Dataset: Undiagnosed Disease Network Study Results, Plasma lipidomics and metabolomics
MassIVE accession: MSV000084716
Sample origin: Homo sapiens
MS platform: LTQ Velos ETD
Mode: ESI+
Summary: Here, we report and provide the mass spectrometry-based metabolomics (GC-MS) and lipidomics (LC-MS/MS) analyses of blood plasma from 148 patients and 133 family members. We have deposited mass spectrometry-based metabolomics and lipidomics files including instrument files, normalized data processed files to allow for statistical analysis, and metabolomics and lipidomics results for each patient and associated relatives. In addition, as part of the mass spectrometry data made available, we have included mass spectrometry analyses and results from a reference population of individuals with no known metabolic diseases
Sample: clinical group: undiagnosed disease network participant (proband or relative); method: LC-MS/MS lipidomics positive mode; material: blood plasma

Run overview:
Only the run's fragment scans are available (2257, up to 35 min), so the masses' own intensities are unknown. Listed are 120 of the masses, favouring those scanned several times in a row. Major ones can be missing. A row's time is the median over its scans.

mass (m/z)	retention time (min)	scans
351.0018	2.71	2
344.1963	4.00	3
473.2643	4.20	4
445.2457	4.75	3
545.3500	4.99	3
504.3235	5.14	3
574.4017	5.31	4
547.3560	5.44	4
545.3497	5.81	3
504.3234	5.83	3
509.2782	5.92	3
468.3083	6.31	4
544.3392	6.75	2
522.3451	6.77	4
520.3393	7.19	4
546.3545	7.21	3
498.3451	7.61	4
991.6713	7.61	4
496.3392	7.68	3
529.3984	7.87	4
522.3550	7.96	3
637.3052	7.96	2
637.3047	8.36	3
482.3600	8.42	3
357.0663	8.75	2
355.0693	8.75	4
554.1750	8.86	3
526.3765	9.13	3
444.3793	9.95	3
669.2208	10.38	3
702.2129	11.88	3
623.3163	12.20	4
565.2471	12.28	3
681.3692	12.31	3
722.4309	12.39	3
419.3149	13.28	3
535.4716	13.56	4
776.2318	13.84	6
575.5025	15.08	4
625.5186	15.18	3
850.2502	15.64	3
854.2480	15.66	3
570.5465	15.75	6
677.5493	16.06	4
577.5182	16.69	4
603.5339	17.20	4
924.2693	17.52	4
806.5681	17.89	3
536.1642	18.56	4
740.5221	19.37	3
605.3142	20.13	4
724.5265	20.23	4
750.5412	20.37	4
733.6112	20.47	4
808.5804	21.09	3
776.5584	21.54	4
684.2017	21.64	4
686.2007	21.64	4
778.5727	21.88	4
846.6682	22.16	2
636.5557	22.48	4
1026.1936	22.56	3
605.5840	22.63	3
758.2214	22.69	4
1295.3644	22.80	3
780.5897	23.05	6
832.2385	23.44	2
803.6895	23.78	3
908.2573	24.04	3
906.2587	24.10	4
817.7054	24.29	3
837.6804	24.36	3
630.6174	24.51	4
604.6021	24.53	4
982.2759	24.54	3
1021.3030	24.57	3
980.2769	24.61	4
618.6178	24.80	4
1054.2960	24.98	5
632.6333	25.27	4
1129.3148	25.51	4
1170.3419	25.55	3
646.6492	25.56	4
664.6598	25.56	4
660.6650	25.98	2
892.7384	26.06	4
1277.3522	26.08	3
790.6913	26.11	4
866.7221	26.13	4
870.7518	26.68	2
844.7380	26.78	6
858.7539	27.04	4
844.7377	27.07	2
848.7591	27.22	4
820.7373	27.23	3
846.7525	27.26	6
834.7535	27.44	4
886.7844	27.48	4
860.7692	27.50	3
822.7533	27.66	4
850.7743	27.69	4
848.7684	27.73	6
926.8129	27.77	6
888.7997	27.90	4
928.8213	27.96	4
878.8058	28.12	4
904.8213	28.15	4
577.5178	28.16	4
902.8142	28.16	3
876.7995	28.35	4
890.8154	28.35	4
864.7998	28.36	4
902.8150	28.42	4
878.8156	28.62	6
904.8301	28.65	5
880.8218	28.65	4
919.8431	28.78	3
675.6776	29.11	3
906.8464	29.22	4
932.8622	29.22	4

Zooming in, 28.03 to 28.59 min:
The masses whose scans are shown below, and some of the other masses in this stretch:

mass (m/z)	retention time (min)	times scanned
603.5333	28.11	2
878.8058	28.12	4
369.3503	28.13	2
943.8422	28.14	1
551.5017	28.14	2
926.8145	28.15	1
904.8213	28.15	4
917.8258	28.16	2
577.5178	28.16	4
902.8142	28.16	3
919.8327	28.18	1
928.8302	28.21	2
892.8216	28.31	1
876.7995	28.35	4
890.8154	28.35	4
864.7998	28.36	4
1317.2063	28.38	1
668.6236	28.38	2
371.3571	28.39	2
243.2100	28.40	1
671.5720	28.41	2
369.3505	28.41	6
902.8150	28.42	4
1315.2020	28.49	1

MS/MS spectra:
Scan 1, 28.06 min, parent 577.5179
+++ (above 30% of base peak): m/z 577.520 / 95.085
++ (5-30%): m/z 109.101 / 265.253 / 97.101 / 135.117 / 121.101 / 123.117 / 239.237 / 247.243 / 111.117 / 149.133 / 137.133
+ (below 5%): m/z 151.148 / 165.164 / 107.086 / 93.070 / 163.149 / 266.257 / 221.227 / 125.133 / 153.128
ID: Composition C37H69O4+; not identified further. Class: Glycerolipids.
Fragment ions: m/z 93.070 C7H9+; m/z 95.085 C7H11+; m/z 97.101 C7H13+; m/z 107.086 C8H11+; m/z 109.101 C8H13+; m/z 111.117 C8H15+; m/z 121.101 C9H13+; m/z 123.117 C9H15+; m/z 125.133 C9H17+; m/z 135.117 C10H15+; m/z 137.133 C10H17+; m/z 149.133 C11H17+; m/z 151.148 C11H19+; m/z 153.128 C10H17O+; m/z 163.149 C12H19+; m/z 165.164 C12H21+; m/z 221.227 C16H29+; m/z 239.237 C16H31O+; m/z 247.243 C18H31+; m/z 265.253 C18H33O+; m/z 577.520 C37H69O4+ precursor

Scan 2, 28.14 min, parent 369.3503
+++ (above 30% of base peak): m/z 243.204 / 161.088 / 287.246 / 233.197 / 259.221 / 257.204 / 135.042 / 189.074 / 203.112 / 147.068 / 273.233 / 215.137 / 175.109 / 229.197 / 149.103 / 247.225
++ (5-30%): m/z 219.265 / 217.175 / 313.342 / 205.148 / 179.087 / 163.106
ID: Tentative composition C27H45+. A better scan would help confirm this. Some main peaks are unassigned, so the spectrum may be mixed.

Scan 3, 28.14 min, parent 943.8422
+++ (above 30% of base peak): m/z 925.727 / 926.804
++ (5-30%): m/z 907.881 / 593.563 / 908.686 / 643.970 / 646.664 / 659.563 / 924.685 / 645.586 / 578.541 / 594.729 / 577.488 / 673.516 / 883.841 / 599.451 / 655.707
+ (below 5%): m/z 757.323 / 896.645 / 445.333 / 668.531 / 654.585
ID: Tentative composition C59H111N2O6+. This ion alone may not settle the call.

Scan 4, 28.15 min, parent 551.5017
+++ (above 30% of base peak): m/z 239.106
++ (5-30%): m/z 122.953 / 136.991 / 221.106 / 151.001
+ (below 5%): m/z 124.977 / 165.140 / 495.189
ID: Composition C35H67O4+; not identified further. A better scan would help confirm this.

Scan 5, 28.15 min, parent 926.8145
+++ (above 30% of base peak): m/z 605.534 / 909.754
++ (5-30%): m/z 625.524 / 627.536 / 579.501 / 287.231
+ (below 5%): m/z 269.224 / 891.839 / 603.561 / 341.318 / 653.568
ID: Composition C59H108NO6+; not identified further. A better scan would help confirm this.

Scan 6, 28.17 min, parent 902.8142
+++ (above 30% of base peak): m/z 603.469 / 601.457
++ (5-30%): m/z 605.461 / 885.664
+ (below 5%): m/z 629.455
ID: Composition C57H108NO6+; not identified further. A better scan would help confirm this. Some main peaks are unassigned, so the spectrum may be mixed.

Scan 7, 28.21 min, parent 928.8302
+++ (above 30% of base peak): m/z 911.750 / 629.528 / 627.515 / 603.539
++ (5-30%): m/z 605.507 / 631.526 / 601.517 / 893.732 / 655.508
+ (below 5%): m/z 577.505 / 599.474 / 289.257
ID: Composition C59H110NO6+; not identified further. Some main peaks are unassigned, so the spectrum may be mixed.

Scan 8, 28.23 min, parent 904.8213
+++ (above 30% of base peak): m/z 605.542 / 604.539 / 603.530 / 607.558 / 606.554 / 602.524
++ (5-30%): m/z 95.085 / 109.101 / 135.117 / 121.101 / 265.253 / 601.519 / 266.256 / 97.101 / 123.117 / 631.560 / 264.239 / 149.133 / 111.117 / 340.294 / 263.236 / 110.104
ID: Tentative composition C57H108NO6+. The selected precursor is its M+2 isotope peak.

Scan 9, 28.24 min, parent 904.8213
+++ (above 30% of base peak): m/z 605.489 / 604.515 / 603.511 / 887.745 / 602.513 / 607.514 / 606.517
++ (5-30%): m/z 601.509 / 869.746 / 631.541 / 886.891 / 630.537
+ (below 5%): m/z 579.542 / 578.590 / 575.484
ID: Composition C57H108NO6+; not identified further. The selected precursor is its M+2 isotope peak.

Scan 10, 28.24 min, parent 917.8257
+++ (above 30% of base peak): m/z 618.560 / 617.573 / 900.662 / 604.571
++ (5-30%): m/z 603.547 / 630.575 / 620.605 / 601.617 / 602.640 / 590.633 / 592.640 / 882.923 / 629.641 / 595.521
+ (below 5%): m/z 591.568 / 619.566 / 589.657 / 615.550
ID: Tentative composition C57H109N2O6+. This ion alone may not settle the call.
Fragment ions: m/z 592.640 C40H82NO+; m/z 603.547 C38H71N2O3+; m/z 617.573 C37H77O6+; m/z 618.560 C40H74O4+•

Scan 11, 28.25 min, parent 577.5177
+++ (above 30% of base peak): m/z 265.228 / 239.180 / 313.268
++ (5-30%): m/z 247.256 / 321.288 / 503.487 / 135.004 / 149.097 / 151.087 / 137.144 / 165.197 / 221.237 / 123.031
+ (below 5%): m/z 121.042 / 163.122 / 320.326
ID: Tentative composition C37H69O4+. A better scan would help confirm this. Some main peaks are unassigned, so the spectrum may be mixed.

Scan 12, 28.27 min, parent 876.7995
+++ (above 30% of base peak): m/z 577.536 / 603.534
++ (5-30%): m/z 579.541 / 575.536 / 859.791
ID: Composition C55H106NO6+; not identified further.

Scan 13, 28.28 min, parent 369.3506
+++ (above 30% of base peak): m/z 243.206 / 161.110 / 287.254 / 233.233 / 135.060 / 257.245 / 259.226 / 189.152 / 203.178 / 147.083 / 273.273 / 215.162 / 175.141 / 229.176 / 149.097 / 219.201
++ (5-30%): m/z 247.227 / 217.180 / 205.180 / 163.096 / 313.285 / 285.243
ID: Tentative composition C27H45+. A better scan would help confirm this. Some main peaks are unassigned, so the spectrum may be mixed.

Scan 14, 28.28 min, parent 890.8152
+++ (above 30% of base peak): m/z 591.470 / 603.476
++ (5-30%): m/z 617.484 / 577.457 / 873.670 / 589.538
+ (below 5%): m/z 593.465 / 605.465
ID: Composition C56H108NO6+; not identified further. A better scan would help confirm this. Some main peaks are unassigned, so the spectrum may be mixed.

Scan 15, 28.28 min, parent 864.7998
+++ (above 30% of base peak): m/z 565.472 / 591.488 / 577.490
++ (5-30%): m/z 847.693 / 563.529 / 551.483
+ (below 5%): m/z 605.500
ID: Composition C54H106NO6+; not identified further. Some main peaks are unassigned, so the spectrum may be mixed.

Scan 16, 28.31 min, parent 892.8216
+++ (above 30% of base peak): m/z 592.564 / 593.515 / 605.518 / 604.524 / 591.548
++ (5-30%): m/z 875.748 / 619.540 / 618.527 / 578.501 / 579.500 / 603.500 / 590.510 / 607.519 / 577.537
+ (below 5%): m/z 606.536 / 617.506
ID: Tentative composition C56H108NO6+. The selected precursor is its M+2 isotope peak.

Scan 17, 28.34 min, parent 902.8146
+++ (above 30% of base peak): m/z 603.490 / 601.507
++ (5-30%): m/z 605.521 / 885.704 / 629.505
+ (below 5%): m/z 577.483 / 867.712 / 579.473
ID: Tentative composition C57H108NO6+.

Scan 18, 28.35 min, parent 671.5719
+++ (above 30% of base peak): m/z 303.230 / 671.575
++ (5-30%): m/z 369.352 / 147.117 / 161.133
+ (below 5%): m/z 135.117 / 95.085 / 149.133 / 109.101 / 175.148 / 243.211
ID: Tentatively the lipid CE 18:2 (C45H76O2, [M+Na]+).
Fragment ions: m/z 135.117 C10H15+; m/z 147.117 C11H15+; m/z 161.133 C12H17+; m/z 303.230 C18H32NaO2+; m/z 369.352 C27H45+; m/z 671.575 C45H76NaO2+ precursor

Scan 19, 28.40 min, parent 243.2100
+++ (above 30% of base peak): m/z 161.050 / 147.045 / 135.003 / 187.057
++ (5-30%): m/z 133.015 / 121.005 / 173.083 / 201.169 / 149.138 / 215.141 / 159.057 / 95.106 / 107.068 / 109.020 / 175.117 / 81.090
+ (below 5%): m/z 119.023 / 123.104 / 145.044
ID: Composition C18H27+; not identified further. A better scan would help confirm this. Some main peaks are unassigned, so the spectrum may be mixed.

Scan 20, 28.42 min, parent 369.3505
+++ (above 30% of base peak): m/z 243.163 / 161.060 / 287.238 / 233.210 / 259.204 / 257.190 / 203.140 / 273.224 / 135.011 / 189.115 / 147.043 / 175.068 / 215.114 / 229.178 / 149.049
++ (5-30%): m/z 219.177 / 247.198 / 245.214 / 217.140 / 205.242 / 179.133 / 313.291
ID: Tentative composition C27H45+. A better scan would help confirm this. Some main peaks are unassigned, so the spectrum may be mixed.

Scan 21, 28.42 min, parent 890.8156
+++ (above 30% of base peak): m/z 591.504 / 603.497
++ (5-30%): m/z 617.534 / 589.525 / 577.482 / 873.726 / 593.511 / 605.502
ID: Tentative composition C56H108NO6+.

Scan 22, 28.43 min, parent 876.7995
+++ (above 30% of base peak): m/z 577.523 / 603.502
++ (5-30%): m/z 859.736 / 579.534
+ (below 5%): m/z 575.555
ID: Composition C55H106NO6+; not identified further.

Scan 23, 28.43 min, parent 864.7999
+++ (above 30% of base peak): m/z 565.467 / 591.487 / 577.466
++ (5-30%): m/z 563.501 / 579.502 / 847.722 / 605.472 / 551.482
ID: Composition C54H106NO6+; not identified further. A better scan would help confirm this. Some main peaks are unassigned, so the spectrum may be mixed.

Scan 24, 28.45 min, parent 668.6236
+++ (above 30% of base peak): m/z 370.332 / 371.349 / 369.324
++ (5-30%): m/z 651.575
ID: Tentative composition C45H80NO2+. The selected precursor is its M+2 isotope peak.

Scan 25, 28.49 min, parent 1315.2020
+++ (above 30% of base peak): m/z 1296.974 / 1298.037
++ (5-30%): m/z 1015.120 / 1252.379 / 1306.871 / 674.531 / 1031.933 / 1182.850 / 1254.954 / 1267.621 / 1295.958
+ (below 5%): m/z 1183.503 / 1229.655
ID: Composition C90H156NO4+; not identified further. This ion alone may not settle the call. Some main peaks are unassigned, so the spectrum may be mixed.

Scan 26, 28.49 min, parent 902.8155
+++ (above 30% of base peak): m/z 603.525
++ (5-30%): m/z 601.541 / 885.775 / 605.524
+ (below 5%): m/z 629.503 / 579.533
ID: Composition C57H108NO6+; not identified further. A better scan would help confirm this.

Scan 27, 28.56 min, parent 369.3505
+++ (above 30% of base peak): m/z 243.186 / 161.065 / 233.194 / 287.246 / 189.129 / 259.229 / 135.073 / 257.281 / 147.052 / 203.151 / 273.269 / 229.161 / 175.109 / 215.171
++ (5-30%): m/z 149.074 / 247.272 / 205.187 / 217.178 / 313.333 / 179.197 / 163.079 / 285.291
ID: Tentative composition C27H45+. A better scan would help confirm this. Some main peaks are unassigned, so the spectrum may be mixed.

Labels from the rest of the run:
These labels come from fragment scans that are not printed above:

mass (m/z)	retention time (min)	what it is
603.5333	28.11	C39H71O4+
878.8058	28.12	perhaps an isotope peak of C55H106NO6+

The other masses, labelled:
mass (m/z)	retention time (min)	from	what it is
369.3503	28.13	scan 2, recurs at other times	tentatively C27H45+ (the spectrum may be mixed) (perhaps background, or a peak's tail)
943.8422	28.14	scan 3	tentatively C59H111N2O6+
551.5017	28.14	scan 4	probably C35H67O4+
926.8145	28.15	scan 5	probably C59H108NO6+
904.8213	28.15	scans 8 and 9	perhaps an isotope peak of C57H108NO6+
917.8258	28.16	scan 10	tentatively C57H109N2O6+
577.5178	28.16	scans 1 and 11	C37H69O4+
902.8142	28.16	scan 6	probably C57H108NO6+ (the spectrum may be mixed)
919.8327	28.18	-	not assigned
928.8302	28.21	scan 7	probably C59H110NO6+ (the spectrum may be mixed)
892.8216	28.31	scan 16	perhaps an isotope peak of C56H108NO6+
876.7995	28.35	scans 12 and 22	probably C55H106NO6+
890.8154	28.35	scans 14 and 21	probably C56H108NO6+ (the spectrum may be mixed)
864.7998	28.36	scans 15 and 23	probably C54H106NO6+ (the spectrum may be mixed)
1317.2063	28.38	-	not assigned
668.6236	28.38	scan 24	perhaps an isotope peak of C45H80NO2+
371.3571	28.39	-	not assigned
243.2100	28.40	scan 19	probably C18H27+ (the spectrum may be mixed)
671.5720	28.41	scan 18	tentatively CE 18:2, C45H76O2 [M+Na]+
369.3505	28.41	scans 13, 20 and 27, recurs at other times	tentatively C27H45+ (the spectrum may be mixed) (perhaps background, or a peak's tail)
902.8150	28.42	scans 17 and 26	tentatively C57H108NO6+
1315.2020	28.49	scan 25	probably C90H156NO4+ (the spectrum may be mixed)